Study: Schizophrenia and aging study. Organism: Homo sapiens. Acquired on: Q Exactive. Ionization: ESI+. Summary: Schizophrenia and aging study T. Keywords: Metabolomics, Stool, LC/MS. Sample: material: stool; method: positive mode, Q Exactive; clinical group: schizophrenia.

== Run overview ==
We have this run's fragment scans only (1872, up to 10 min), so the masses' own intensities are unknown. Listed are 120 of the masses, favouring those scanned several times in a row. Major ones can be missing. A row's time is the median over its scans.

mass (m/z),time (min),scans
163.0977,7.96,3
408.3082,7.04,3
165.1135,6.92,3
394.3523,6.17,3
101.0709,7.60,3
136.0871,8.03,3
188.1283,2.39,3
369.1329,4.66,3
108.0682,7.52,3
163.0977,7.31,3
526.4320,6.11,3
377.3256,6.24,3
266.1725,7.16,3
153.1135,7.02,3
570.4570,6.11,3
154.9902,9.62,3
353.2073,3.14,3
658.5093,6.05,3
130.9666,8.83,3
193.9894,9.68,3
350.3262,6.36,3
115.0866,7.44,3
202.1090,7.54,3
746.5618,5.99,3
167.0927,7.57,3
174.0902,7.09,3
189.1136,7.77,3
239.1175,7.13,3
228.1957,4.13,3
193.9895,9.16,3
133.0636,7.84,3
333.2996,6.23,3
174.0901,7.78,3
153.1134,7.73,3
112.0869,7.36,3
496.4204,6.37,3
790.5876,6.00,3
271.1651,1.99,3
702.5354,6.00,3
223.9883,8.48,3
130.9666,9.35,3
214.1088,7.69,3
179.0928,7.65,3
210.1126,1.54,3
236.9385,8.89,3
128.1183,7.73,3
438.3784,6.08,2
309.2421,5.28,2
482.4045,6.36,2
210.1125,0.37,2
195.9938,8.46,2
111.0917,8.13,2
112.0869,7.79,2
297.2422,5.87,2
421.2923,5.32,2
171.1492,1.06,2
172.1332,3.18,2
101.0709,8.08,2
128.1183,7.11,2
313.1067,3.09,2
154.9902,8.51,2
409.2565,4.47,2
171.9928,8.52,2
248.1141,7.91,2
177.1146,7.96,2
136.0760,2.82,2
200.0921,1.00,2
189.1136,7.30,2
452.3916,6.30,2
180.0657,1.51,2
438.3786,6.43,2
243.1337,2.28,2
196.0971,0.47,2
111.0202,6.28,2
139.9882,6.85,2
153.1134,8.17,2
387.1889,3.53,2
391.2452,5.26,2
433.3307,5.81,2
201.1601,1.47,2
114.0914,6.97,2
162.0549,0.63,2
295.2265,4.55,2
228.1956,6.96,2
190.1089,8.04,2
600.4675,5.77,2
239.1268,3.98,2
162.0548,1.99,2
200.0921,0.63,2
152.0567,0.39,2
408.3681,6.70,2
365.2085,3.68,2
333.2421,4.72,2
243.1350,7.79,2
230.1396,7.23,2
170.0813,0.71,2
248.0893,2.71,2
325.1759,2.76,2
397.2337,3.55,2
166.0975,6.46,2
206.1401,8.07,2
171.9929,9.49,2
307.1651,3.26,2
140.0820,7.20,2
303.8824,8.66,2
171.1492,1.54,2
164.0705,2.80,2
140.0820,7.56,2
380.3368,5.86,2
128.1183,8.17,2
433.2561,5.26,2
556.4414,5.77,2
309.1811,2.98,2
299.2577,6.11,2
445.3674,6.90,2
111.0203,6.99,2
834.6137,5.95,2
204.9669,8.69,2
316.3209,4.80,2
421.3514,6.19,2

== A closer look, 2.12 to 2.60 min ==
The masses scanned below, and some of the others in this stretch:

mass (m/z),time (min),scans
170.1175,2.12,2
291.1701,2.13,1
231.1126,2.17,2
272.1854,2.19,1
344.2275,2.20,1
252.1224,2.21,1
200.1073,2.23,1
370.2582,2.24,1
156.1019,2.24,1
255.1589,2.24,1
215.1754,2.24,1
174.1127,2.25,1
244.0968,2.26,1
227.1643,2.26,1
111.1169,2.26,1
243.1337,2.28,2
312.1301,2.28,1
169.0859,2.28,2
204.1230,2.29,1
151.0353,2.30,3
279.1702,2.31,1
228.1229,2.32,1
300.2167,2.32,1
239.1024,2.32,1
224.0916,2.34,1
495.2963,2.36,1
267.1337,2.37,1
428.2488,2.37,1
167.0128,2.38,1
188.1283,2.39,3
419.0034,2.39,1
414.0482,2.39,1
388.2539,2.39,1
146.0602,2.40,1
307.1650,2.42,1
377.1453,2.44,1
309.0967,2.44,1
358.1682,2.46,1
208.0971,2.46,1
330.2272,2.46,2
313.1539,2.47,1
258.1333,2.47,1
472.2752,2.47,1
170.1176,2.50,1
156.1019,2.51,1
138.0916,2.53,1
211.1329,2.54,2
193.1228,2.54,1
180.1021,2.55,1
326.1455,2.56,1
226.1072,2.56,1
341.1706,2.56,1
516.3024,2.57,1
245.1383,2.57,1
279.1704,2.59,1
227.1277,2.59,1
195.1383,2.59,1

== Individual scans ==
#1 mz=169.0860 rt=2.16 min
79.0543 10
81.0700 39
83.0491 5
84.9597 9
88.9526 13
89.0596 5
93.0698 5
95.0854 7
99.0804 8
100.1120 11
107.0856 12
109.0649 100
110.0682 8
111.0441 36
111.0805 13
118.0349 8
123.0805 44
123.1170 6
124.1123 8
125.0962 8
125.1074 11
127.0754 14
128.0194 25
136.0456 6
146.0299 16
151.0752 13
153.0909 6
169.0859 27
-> C9H13O3+; most likely C9H12O3 as [M+H]+. No structure assigned.
Peak formulas, by exact mass:
- 79.0543 = C6H7+ loss of C3H6O3
- 81.0700 = C6H9+ loss of C3H4O3
- 83.0491 = C5H7O+ loss of C4H6O2
- 89.0596 = C4H9O2+ loss of C5H4O
- 93.0698 = C7H9+ loss of C2H4O3
- 95.0854 = C7H11+ loss of C2H2O3
- 99.0804 = C6H11O+ loss of C3H2O2
- 107.0856 = C8H11+ loss of CH2O3
- 109.0649 = C7H9O+ loss of C2H4O2
- 111.0441 = C6H7O2+ loss of C3H6O
- 111.0805 = C7H11O+ loss of C2H2O2
- 123.0805 = C8H11O+ loss of CH2O2
- 125.0962 = C8H13O+ loss of CO2
- 127.0754 = C7H11O2+ loss of C2H2O
- 151.0752 = C9H11O2+ loss of H2O
- 169.0859 = C9H13O3+ (precursor)
Ranked candidates for C9H12O3 [M+H]+:
- 3-methyl-2-(3-oxobutyl)-2H-furan-5-one, CC(=O)CCC1OC(=O)C=C1C: 13%
- 3,5-dimethyl-5-(2-oxopropyl)furan-2-one, CC(=O)CC1(C)C=C(C)C(=O)O1: 5%
- CC(=O)CCC1=C(C)COC1=O (in silico): 4%
- other: 78%

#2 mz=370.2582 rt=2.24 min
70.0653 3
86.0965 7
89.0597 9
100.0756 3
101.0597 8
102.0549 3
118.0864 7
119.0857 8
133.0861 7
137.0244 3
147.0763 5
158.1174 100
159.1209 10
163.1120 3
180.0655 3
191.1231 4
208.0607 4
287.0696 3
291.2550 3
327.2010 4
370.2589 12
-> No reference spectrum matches. Candidate ion formulas, none certain: C20H36NO5+ 0.59. If C20H36NO5+: fragment formulas: 158.1174 C8H16NO2+, 119.0857 C9H11+, 118.0864 C5H12NO2+, 101.0597 C5H9O2+, 86.0965 C5H12N+.

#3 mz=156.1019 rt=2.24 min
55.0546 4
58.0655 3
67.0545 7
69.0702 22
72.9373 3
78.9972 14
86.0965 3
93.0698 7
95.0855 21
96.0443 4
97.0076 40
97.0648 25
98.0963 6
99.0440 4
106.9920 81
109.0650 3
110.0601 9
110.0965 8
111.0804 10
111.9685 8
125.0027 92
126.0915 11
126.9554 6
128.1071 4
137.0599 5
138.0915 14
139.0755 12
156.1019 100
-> C8H14NO2+; most likely C8H13NO2 as [M+H]+. No structure assigned. Some main peaks are unassigned, so the spectrum may be mixed.

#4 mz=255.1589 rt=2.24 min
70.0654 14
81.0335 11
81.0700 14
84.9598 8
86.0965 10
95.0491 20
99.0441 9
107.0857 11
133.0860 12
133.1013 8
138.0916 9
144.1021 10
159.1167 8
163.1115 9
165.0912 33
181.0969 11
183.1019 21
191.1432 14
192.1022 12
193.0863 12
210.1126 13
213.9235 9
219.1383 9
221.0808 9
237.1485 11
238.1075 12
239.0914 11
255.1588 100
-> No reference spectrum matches. No confident formula. Losses from the precursor: H2O to 237.1485, 2 H2O to 219.1383, CH2O2 + H2O to 191.1432. Small ions: 165.0912 C10H13O2+, 163.1115 C11H15O+, 133.1013 C10H13+, 133.0860 C6H13O3+, 107.0857 C8H11+, 99.0441 C5H7O2+, 95.0491 C6H7O+, 86.0965 C5H12N+, 81.0700 C6H9+, 81.0335 C5H5O+, 70.0654 C4H8N+. Possible markers: 133.0860 (polyethylene glycol unit), 86.0965 (leucine or isoleucine immonium), 70.0654 (proline immonium).

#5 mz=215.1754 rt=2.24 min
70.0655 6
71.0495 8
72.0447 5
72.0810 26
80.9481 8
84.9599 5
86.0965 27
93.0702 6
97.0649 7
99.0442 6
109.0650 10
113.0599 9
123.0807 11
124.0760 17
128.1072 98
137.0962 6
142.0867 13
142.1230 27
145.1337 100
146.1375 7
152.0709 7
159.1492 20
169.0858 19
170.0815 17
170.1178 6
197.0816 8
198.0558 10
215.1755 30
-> C11H23N2O2+; most likely C11H22N2O2 as [M+H]+. No structure assigned. Class: Carboxylic acids and derivatives.
Peak formulas, by exact mass:
- 70.0655 = C4H8N+ loss of C7H15NO2
- 71.0495 = C4H7O+ loss of C7H16N2O
- 72.0447 = C3H6NO+ loss of C8H17NO
- 72.0810 = C4H10N+ loss of C7H13NO2
- 86.0965 = C5H12N+ loss of C6H11NO2
- 93.0702 = C7H9+
- 97.0649 = C6H9O+ loss of C5H14N2O
- 99.0442 = C5H7O2+ loss of C6H16N2
- 109.0650 = C7H9O+
- 113.0599 = C6H9O2+ loss of C5H14N2
- 123.0807 = C8H11O+
- 128.1072 = C7H14NO+ loss of C4H9NO
- 137.0962 = C9H13O+
- 142.0867 = C7H12NO2+ loss of C4H11N
- 142.1230 = C8H16NO+ loss of C3H7NO
- 145.1337 = C7H17N2O+ loss of C4H6O
- 159.1492 = C8H19N2O+ loss of C3H4O
- 170.1178 = C9H16NO2+ loss of C2H7N
- 215.1755 = C11H23N2O2+ (precursor)
Ranked candidates for C11H22N2O2 [M+H]+:
- CCCC(=O)NCCCCNC(=O)CC (in silico): 11%
- N-[5-(propanoylamino)pentyl]propanamide, CCC(=O)NCCCCCNC(=O)CC: 3%
- other: 86%

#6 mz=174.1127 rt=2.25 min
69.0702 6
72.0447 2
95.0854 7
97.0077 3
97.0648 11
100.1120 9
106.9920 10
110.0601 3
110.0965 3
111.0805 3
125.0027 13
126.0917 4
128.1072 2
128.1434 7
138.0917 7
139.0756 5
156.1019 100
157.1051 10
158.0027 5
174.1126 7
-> C8H16NO3+; most likely C8H15NO3 as [M+H]+. No structure assigned.
Peak formulas, by exact mass:
- 69.0702 = C5H9+ loss of C3H7NO3
- 95.0854 = C7H11+ loss of CH5NO3
- 97.0648 = C6H9O+ loss of C2H7NO2
- 100.1120 = C6H14N+ loss of C2H2O3
- 126.0917 = C7H12NO+ loss of CH4O2
- 138.0917 = C8H12NO+ loss of 2 H2O
- 139.0756 = C8H11O2+ loss of H2O + NH3
- 156.1019 = C8H14NO2+ loss of H2O
- 174.1126 = C8H16NO3+ (precursor)
Ranked candidates for C8H15NO3 [M+H]+:
- 8-amino-3-oxooctanoic acid, NCCCCCC(=O)CC(=O)O: 10%
- other: 90%

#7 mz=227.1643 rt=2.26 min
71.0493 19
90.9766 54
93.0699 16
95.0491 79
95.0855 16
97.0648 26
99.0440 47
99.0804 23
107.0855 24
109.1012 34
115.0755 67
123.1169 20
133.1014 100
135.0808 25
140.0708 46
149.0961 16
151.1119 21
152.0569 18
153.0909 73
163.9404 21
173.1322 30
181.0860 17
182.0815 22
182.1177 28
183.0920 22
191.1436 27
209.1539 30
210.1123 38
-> Ion formula C13H23O3+; adduct and structure open.
Peak formulas, by exact mass:
- 71.0493 = C4H7O+ loss of C9H16O2
- 93.0699 = C7H9+ loss of C6H14O3
- 95.0491 = C6H7O+ loss of C7H16O2
- 95.0855 = C7H11+ loss of C6H12O3
- 97.0648 = C6H9O+ loss of C7H14O2
- 99.0440 = C5H7O2+ loss of C8H16O
- 99.0804 = C6H11O+ loss of C7H12O2
- 107.0855 = C8H11+ loss of C5H12O3
- 109.1012 = C8H13+ loss of C5H10O3
- 115.0755 = C6H11O2+ loss of C7H12O
- 123.1169 = C9H15+ loss of C4H8O3
- 133.1014 = C10H13+
- 149.0961 = C10H13O+
- 151.1119 = C10H15O+ loss of C3H8O2
- 153.0909 = C9H13O2+ loss of C4H10O
- 173.1322 = C13H17+ loss of 3 H2O
- 191.1436 = C13H19O+ loss of 2 H2O
- 209.1539 = C13H21O2+ loss of H2O

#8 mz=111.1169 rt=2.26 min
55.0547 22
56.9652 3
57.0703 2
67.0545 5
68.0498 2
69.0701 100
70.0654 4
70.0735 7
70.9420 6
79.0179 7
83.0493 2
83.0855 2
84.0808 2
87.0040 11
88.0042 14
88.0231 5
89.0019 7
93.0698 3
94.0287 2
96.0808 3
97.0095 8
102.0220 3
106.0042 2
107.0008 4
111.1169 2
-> Ion formula C8H15+; adduct and structure open.
Peak formulas, by exact mass:
- 55.0547 = C4H7+ loss of C4H8
- 67.0545 = C5H7+ loss of C3H8
- 69.0701 = C5H9+ loss of C3H6
- 111.1169 = C8H15+ (precursor)

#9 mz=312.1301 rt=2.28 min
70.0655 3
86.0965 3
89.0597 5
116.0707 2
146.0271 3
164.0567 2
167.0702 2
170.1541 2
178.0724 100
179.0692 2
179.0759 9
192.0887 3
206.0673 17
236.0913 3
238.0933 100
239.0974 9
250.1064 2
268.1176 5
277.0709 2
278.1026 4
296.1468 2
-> Best ion formula, uncertain: C12H18N5O5+. The call may need more than this one scan.
Peak formulas, by exact mass:
- 89.0597 = C4H9O2+
- 178.0724 = C7H8N5O+ loss of C5H10O4
- 206.0673 = C8H8N5O2+ loss of C4H10O3
- 238.0933 = C9H12N5O3+ loss of C3H6O2

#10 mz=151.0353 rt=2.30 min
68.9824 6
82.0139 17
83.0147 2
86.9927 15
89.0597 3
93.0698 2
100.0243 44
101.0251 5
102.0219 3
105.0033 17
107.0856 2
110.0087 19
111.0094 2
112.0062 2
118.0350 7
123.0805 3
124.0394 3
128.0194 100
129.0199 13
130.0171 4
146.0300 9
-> Probably not a sample metabolite as such: magnesium adduct ion, MgC5H7N2O2+.

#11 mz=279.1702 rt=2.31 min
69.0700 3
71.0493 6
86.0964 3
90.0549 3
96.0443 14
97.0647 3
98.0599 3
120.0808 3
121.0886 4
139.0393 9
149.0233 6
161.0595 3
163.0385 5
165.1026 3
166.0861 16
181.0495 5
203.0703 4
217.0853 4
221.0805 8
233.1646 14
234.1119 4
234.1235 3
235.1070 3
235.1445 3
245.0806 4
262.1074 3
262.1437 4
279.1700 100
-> C15H23N2O3+; most likely C15H22N2O3 as [M+H]+. No structure assigned.
Peak formulas, by exact mass:
- 69.0700 = C5H9+
- 71.0493 = C4H7O+
- 86.0964 = C5H12N+ loss of C10H11NO3
- 90.0549 = C3H8NO2+ loss of C12H15NO
- 96.0443 = C5H6NO+ loss of C10H17NO2
- 97.0647 = C6H9O+ loss of C9H14N2O2
- 98.0599 = C5H8NO+ loss of C10H15NO2
- 120.0808 = C8H10N+ loss of C7H13NO3
- 121.0886 = C8H11N+•
- 139.0393 = C7H7O3+ loss of C8H16N2
- 149.0233 = C8H5O3+ loss of C7H18N2
- 161.0595 = C10H9O2+ loss of C5H14N2O
- 163.0385 = C9H7O3+ loss of C6H16N2
- 165.1026 = C9H13N2O+ loss of C6H10O2
- 166.0861 = C9H12NO2+ loss of C6H11NO
- 233.1646 = C14H21N2O+ loss of CH2O2
- 234.1119 = C13H16NO3+ loss of C2H7N
- 235.1070 = C12H15N2O3+ loss of C3H8
- 235.1445 = C13H19N2O2+ loss of C2H4O
- 262.1437 = C15H20NO3+ loss of NH3
- 279.1700 = C15H23N2O3+ (precursor)

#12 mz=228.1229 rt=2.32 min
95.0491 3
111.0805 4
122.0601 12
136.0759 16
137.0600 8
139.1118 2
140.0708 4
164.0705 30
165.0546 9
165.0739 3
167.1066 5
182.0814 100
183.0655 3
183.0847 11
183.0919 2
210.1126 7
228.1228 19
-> Ion formula C11H18NO4+; adduct and structure open.
Peak formulas, by exact mass:
- 111.0805 = C7H11O+ loss of C4H7NO3
- 122.0601 = C7H8NO+ loss of C4H10O3
- 136.0759 = C8H10NO+ loss of C3H8O3
- 137.0600 = C8H9O2+ loss of C3H9NO2
- 140.0708 = C7H10NO2+ loss of C4H8O2
- 164.0705 = C9H10NO2+
- 165.0546 = C9H9O3+
- 167.1066 = C10H15O2+ loss of CH3NO2
- 182.0814 = C9H12NO3+ loss of C2H6O
- 210.1126 = C11H16NO3+ loss of H2O
- 228.1228 = C11H18NO4+ (precursor)

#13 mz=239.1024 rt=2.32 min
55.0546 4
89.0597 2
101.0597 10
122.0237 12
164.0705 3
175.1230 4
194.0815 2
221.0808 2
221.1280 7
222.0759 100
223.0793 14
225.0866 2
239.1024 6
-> Ion formula C11H15N2O4+; adduct and structure open.
Peak formulas, by exact mass:
- 101.0597 = C5H9O2+ loss of C6H6N2O2
- 122.0237 = C6H4NO2+ loss of C5H11NO2
- 222.0759 = C11H12NO4+ loss of NH3
- 239.1024 = C11H15N2O4+ (precursor)

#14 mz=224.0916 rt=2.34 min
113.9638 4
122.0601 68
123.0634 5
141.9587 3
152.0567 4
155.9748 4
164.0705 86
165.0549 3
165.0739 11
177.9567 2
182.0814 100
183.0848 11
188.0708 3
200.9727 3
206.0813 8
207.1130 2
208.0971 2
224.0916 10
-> C11H14NO4+; most likely C11H13NO4 as [M+H]+. No structure assigned. Class: Phenylpropanoic acids.
Peak formulas, by exact mass:
- 122.0601 = C7H8NO+ loss of C4H6O3
- 164.0705 = C9H10NO2+ loss of C2H4O2
- 182.0814 = C9H12NO3+ loss of C2H2O
- 206.0813 = C11H12NO3+ loss of H2O
- 224.0916 = C11H14NO4+ (precursor)
Ranked candidates for C11H13NO4 [M+H]+:
- 3-(3-acetamido-4-hydroxyphenyl)propanoic acid, CC(=O)Nc1cc(CCC(=O)O)ccc1O: 26%
- other: 74%

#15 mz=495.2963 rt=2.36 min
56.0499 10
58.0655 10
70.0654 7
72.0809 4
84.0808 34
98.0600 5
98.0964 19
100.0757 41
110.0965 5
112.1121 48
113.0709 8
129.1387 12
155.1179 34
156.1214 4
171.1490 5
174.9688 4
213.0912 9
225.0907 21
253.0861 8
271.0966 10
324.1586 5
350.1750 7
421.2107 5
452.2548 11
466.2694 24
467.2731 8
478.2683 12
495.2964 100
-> C28H39N4O4+; most likely C28H38N4O4 as [M+H]+. No structure assigned. Class: Macrolactams.
Peak formulas, by exact mass:
- 56.0499 = C3H6N+
- 58.0655 = C3H8N+
- 70.0654 = C4H8N+
- 72.0809 = C4H10N+
- 84.0808 = C5H10N+
- 98.0600 = C5H8NO+
- 98.0964 = C6H12N+
- 100.0757 = C5H10NO+
- 110.0965 = C7H12N+
- 112.1121 = C7H14N+
- 113.0709 = C5H9N2O+
- 129.1387 = C7H17N2+
- 155.1179 = C8H15N2O+
- 171.1490 = C9H19N2O+
- 213.0912 = C14H13O2+
- 225.0907 = C15H13O2+
- 253.0861 = C16H13O3+
- 271.0966 = C16H15O4+
- 350.1750 = C22H24NO3+ loss of C6H15N3O
- 452.2548 = C26H34N3O4+ loss of C2H5N
- 466.2694 = C27H36N3O4+ loss of CH3N
- 495.2964 = C28H39N4O4+ (precursor)
Ranked candidates for C28H38N4O4 [M+H]+:
- O=C1CC2NCCCNCCCCN(CCCN1)C(=O)CCc1ccc(O)c(c1)Oc1ccc2cc1 (in silico): 17%
- O=C1CC2NCCCNCCCCN(CCCN1)C(=O)C(Cc1ccc(O)cc1)c1cc2ccc1O (in silico): 3%
- other: 80%

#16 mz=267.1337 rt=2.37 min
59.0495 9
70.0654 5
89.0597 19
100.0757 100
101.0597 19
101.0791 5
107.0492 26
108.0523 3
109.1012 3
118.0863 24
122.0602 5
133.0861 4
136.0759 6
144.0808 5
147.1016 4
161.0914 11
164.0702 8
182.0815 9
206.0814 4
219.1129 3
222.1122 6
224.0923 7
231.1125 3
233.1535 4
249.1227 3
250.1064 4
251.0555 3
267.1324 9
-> C13H19N2O4+; most likely C13H18N2O4 as [M+H]+. No structure assigned.
Peak formulas, by exact mass:
- 59.0495 = C3H7O+
- 70.0654 = C4H8N+ loss of C9H11NO4
- 89.0597 = C4H9O2+ loss of C9H10N2O2
- 100.0757 = C5H10NO+ loss of C8H9NO3
- 101.0597 = C5H9O2+ loss of C8H10N2O2
- 107.0492 = C7H7O+ loss of C6H12N2O3
- 118.0863 = C5H12NO2+ loss of C8H7NO2
- 122.0602 = C7H8NO+ loss of C6H11NO3
- 136.0759 = C8H10NO+ loss of C5H9NO3
- 144.0808 = C10H10N+ loss of C3H9NO4
- 161.0914 = C6H13N2O3+ loss of C7H6O
- 164.0702 = C9H10NO2+ loss of C4H9NO2
- 182.0815 = C9H12NO3+ loss of C4H7NO
- 222.1122 = C12H16NO3+ loss of CH3NO
- 224.0923 = C11H14NO4+ loss of C2H5N
- 267.1324 = C13H19N2O4+ (precursor)

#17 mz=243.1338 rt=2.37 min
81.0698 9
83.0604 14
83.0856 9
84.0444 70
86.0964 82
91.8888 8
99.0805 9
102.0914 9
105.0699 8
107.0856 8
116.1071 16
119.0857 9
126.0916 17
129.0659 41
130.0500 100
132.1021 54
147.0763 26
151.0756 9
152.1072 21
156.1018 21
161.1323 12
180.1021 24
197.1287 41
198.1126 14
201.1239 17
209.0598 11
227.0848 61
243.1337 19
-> C11H19N2O4+; most likely C11H18N2O4 as [M+H]+. No structure assigned. Class: Carboxylic acids and derivatives.
Peak formulas, by exact mass:
- 81.0698 = C6H9+ loss of C5H10N2O4
- 83.0604 = C4H7N2+ loss of C7H12O4
- 83.0856 = C6H11+ loss of C5H8N2O4
- 84.0444 = C4H6NO+ loss of C7H13NO3
- 86.0964 = C5H12N+ loss of C6H7NO4
- 99.0805 = C6H11O+ loss of C5H8N2O3
- 102.0914 = C5H12NO+ loss of C6H7NO3
- 105.0699 = C8H9+ loss of C3H10N2O4
- 107.0856 = C8H11+ loss of C3H8N2O4
- 116.1071 = C6H14NO+ loss of C5H5NO3
- 119.0857 = C9H11+ loss of C2H8N2O4
- 126.0916 = C7H12NO+ loss of C4H7NO3
- 129.0659 = C5H9N2O2+ loss of C6H10O2
- 130.0500 = C5H8NO3+ loss of C6H11NO
- 132.1021 = C6H14NO2+ loss of C5H5NO2
- 147.0763 = C5H11N2O3+ loss of C6H8O
- 151.0756 = C9H11O2+ loss of C2H8N2O2
- 152.1072 = C9H14NO+ loss of C2H5NO3
- 156.1018 = C8H14NO2+ loss of C3H5NO2
- 180.1021 = C10H14NO2+ loss of CH5NO2
- 197.1287 = C10H17N2O2+ loss of CH2O2
- 198.1126 = C10H16NO3+ loss of CH3NO
- 201.1239 = C9H17N2O3+ loss of C2H2O
- 243.1337 = C11H19N2O4+ (precursor)
Ranked candidates for C11H18N2O4 [M+H]+:
- 5-amino-2-(hex-2-enoylamino)-5-oxopentanoic acid, CCCC=CC(=O)NC(CCC(N)=O)C(=O)O (in silico): 13%
- other: 87%

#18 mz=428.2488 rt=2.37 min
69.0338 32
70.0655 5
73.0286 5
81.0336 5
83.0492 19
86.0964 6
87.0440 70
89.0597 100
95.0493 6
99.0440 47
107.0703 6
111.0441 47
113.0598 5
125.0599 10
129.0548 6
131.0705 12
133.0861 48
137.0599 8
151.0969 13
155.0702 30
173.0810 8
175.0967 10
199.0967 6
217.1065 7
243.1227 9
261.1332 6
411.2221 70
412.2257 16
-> Ion formula C18H38NO10+; adduct and structure open.
Peak formulas, by exact mass:
- 69.0338 = C4H5O+
- 73.0286 = C3H5O2+
- 81.0336 = C5H5O+
- 83.0492 = C5H7O+
- 87.0440 = C4H7O2+
- 89.0597 = C4H9O2+
- 95.0493 = C6H7O+
- 99.0440 = C5H7O2+
- 107.0703 = C4H11O3+
- 111.0441 = C6H7O2+
- 113.0598 = C6H9O2+
- 125.0599 = C7H9O2+
- 129.0548 = C6H9O3+
- 131.0705 = C6H11O3+
- 133.0861 = C6H13O3+
- 137.0599 = C8H9O2+
- 151.0969 = C6H15O4+
- 155.0702 = C8H11O3+
- 173.0810 = C8H13O4+
- 175.0967 = C8H15O4+
- 199.0967 = C10H15O4+
- 217.1065 = C10H17O5+
- 411.2221 = C18H35O10+ loss of NH3

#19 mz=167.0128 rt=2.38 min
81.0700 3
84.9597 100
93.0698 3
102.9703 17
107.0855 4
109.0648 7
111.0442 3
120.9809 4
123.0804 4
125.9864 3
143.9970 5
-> Likely inorganic or metal-containing ion.

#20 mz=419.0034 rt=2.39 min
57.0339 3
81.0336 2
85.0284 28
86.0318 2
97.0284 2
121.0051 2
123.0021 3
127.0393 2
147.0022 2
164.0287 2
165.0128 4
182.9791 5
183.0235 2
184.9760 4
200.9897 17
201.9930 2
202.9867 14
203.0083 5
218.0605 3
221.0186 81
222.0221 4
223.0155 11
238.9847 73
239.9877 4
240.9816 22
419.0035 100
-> Tentative: Sucralose (C12H19Cl3O8, [M+Na]+), OCC1OC(OC2(CCl)OC(CCl)C(O)C2O)C(O)C(O)C1Cl, or a close isomer. (Organic oxygen compounds > Organooxygen compounds).
Peak formulas, by exact mass:
- 81.0336 = C5H5O+
- 85.0284 = C4H5O2+
- 127.0393 = C6H7O3+
- 203.0083 = C6H9ClNaO4+
- 221.0186 = C6H11ClNaO5+ loss of C6H8Cl2O3
- 238.9847 = C6H10Cl2NaO4+ loss of C6H9ClO4
- 419.0035 = C12H19Cl3NaO8+ (precursor)

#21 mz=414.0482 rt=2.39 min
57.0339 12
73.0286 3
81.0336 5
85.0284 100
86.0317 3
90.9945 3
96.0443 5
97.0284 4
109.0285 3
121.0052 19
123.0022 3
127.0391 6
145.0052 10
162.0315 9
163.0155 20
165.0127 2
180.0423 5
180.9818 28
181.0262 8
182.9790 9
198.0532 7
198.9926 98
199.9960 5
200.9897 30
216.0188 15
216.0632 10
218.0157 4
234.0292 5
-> Comes out with scan 20, and together they fit one molecule, C12H19Cl3O8, as [M+Na]+ there and [M+NH4]+ here. Likely Sucralose, OCC1OC(OC2(CCl)OC(CCl)C(O)C2O)C(O)C(O)C1Cl or a close isomer (C12H19Cl3O8, [M+NH4]+). Class: Organooxygen compounds.
Peak formulas, by exact mass:
- 57.0339 = C3H5O+
- 81.0336 = C5H5O+
- 85.0284 = C4H5O2+
- 97.0284 = C5H5O2+
- 121.0052 = C4H6ClO2+
- 127.0391 = C6H7O3+
- 145.0052 = C6H6ClO2+
- 162.0315 = C6H9ClNO2+
- 163.0155 = C6H8ClO3+
- 180.0423 = C6H11ClNO3+
- 180.9818 = C6H7Cl2O2+
- 181.0262 = C6H10ClO4+
- 198.0532 = C6H13ClNO4+
- 198.9926 = C6H9Cl2O3+
- 216.0188 = C6H12Cl2NO3+ loss of C6H11ClO5
- 216.0632 = C6H15ClNO5+ loss of C6H8Cl2O3
- 234.0292 = C6H14Cl2NO4+ loss of C6H9ClO4
Ranked candidates for C12H19Cl3O8 [M+NH4]+:
- Sucralose, OCC1OC(OC2(CCl)OC(CCl)C(O)C2O)C(O)C(O)C1Cl: 46%
- OCC1OC(CCl)(OC2OC(CCl)C(Cl)C(O)C2O)C(O)C1O: 8%
- OC1C(CCl)OC(OC2(CCl)OC(CCl)C(O)C2O)C(O)C1O: 6%
- OCC1(OC2OC(CCl)C(Cl)C(O)C2O)OC(CCl)C(O)C1O: 5%
- other: 35%

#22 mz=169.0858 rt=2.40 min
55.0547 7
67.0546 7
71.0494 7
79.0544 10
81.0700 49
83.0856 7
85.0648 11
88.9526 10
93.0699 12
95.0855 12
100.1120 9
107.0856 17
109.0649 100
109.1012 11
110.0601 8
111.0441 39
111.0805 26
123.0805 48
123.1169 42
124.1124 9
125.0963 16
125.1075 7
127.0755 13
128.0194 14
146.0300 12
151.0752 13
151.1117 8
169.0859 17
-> C9H13O3+; most likely C9H12O3 as [M+H]+. No structure assigned.
Peak formulas, by exact mass:
- 55.0547 = C4H7+ loss of C5H6O3
- 67.0546 = C5H7+ loss of C4H6O3
- 71.0494 = C4H7O+ loss of C5H6O2
- 79.0544 = C6H7+ loss of C3H6O3
- 81.0700 = C6H9+ loss of C3H4O3
- 83.0856 = C6H11+ loss of C3H2O3
- 85.0648 = C5H9O+ loss of C4H4O2
- 93.0699 = C7H9+ loss of C2H4O3
- 95.0855 = C7H11+ loss of C2H2O3
- 107.0856 = C8H11+ loss of CH2O3
- 109.0649 = C7H9O+ loss of C2H4O2
- 111.0441 = C6H7O2+ loss of C3H6O
- 111.0805 = C7H11O+ loss of C2H2O2
- 123.0805 = C8H11O+ loss of CH2O2
- 125.0963 = C8H13O+ loss of CO2
- 127.0755 = C7H11O2+ loss of C2H2O
- 151.0752 = C9H11O2+ loss of H2O
- 169.0859 = C9H13O3+ (precursor)

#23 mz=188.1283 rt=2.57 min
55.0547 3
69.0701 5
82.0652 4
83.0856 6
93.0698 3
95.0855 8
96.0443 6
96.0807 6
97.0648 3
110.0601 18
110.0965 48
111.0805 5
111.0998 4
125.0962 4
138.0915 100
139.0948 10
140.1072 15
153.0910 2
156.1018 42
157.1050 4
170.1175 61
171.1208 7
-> C9H18NO3+; most likely C9H17NO3 as [M+H]+. No structure assigned.
Peak formulas, by exact mass:
- 69.0701 = C5H9+ loss of C4H9NO3
- 83.0856 = C6H11+ loss of C3H7NO3
- 95.0855 = C7H11+ loss of C2H7NO3
- 96.0443 = C5H6NO+
- 96.0807 = C6H10N+ loss of C3H8O3
- 110.0601 = C6H8NO+
- 110.0965 = C7H12N+ loss of C2H6O3
- 111.0805 = C7H11O+ loss of C2H7NO2
- 125.0962 = C8H13O+ loss of CH5NO2
- 138.0915 = C8H12NO+
- 140.1072 = C8H14NO+ loss of CH4O2
- 156.1018 = C8H14NO2+ loss of CH4O
- 170.1175 = C9H16NO2+ loss of H2O

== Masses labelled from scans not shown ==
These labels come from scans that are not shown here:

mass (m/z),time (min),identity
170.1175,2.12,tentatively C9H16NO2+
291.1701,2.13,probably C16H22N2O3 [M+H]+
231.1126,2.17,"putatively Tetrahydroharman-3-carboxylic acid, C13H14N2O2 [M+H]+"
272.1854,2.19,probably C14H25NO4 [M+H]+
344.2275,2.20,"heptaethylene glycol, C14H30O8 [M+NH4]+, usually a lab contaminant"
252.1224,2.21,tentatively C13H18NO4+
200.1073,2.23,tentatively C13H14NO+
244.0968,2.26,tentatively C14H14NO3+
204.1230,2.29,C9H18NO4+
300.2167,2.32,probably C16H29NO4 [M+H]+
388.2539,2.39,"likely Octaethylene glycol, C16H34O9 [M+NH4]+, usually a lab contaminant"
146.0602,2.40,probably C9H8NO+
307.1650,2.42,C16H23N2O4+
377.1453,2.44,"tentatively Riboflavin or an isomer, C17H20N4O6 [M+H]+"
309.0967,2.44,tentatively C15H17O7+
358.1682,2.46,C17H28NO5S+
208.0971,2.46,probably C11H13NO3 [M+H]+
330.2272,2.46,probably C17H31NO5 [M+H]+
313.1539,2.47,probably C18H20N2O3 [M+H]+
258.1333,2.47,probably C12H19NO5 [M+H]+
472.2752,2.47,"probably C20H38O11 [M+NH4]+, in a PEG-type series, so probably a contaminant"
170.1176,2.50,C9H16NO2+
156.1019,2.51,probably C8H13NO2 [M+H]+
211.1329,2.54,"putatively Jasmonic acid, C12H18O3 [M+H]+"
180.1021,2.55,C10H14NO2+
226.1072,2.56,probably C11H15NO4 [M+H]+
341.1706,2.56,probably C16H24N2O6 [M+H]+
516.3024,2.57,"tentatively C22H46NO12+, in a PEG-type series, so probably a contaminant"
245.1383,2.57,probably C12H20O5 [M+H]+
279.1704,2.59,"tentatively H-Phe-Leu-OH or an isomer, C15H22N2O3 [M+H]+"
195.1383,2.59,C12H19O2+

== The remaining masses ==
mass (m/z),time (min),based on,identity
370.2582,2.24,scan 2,no label
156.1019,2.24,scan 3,probably C8H13NO2 [M+H]+ (the spectrum may be mixed)
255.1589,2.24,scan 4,no label
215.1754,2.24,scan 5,probably C11H22N2O2 [M+H]+
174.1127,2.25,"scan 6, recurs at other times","probably C8H15NO3 [M+H]+ (perhaps background, or a peak's tail)"
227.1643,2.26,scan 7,C13H23O3+
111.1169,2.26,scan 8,C8H15+
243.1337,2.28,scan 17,probably C11H18N2O4 [M+H]+
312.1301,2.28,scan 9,tentatively C12H18N5O5+
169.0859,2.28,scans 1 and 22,probably C9H12O3 [M+H]+
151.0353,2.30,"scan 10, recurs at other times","probably a magnesium adduct ion (perhaps background, or a peak's tail)"
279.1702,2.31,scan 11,probably C15H22N2O3 [M+H]+
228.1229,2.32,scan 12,C11H18NO4+
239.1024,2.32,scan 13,C11H15N2O4+
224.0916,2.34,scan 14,probably C11H13NO4 [M+H]+
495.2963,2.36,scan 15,probably C28H38N4O4 [M+H]+
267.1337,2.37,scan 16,probably C13H18N2O4 [M+H]+
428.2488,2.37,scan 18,"C18H38NO10+, in a PEG-type series, so probably a contaminant"
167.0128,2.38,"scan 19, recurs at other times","probably an inorganic or metal-containing ion (perhaps background, or a peak's tail)"
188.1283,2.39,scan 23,probably C9H17NO3 [M+H]+
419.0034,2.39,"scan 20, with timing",probably [M+Na]+ of the molecule that gives 414.0482 (likely Sucralose or an isomer)
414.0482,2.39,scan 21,"likely Sucralose or an isomer, C12H19Cl3O8 [M+NH4]+"
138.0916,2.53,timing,probably [M+H-H2O]+ of the molecule that gives 156.1019 (C8H13NO2)
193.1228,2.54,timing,probably [M+H-H2O]+ of the molecule that gives 211.1329 (putatively Jasmonic acid)
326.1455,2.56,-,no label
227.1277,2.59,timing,probably [M+H-H2O]+ of the molecule that gives 245.1383 (C12H20O5)

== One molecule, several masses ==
- At 2.39 min, 2 masses probably come from one molecule, likely Sucralose or an isomer (C12H19Cl3O8): 414.0482 [M+NH4]+ and 419.0034 [M+Na]+.
- At 2.51 min, 2 masses probably come from one molecule, C8H13NO2: 156.1019 [M+H]+ and 138.0916 [M+H-H2O]+.
- At 2.54 min, 2 masses probably come from one molecule, putatively Jasmonic acid (C12H18O3): 211.1329 [M+H]+ and 193.1228 [M+H-H2O]+.
- At 2.57 min, 2 masses probably come from one molecule, C12H20O5: 245.1383 [M+H]+ and 227.1277 [M+H-H2O]+.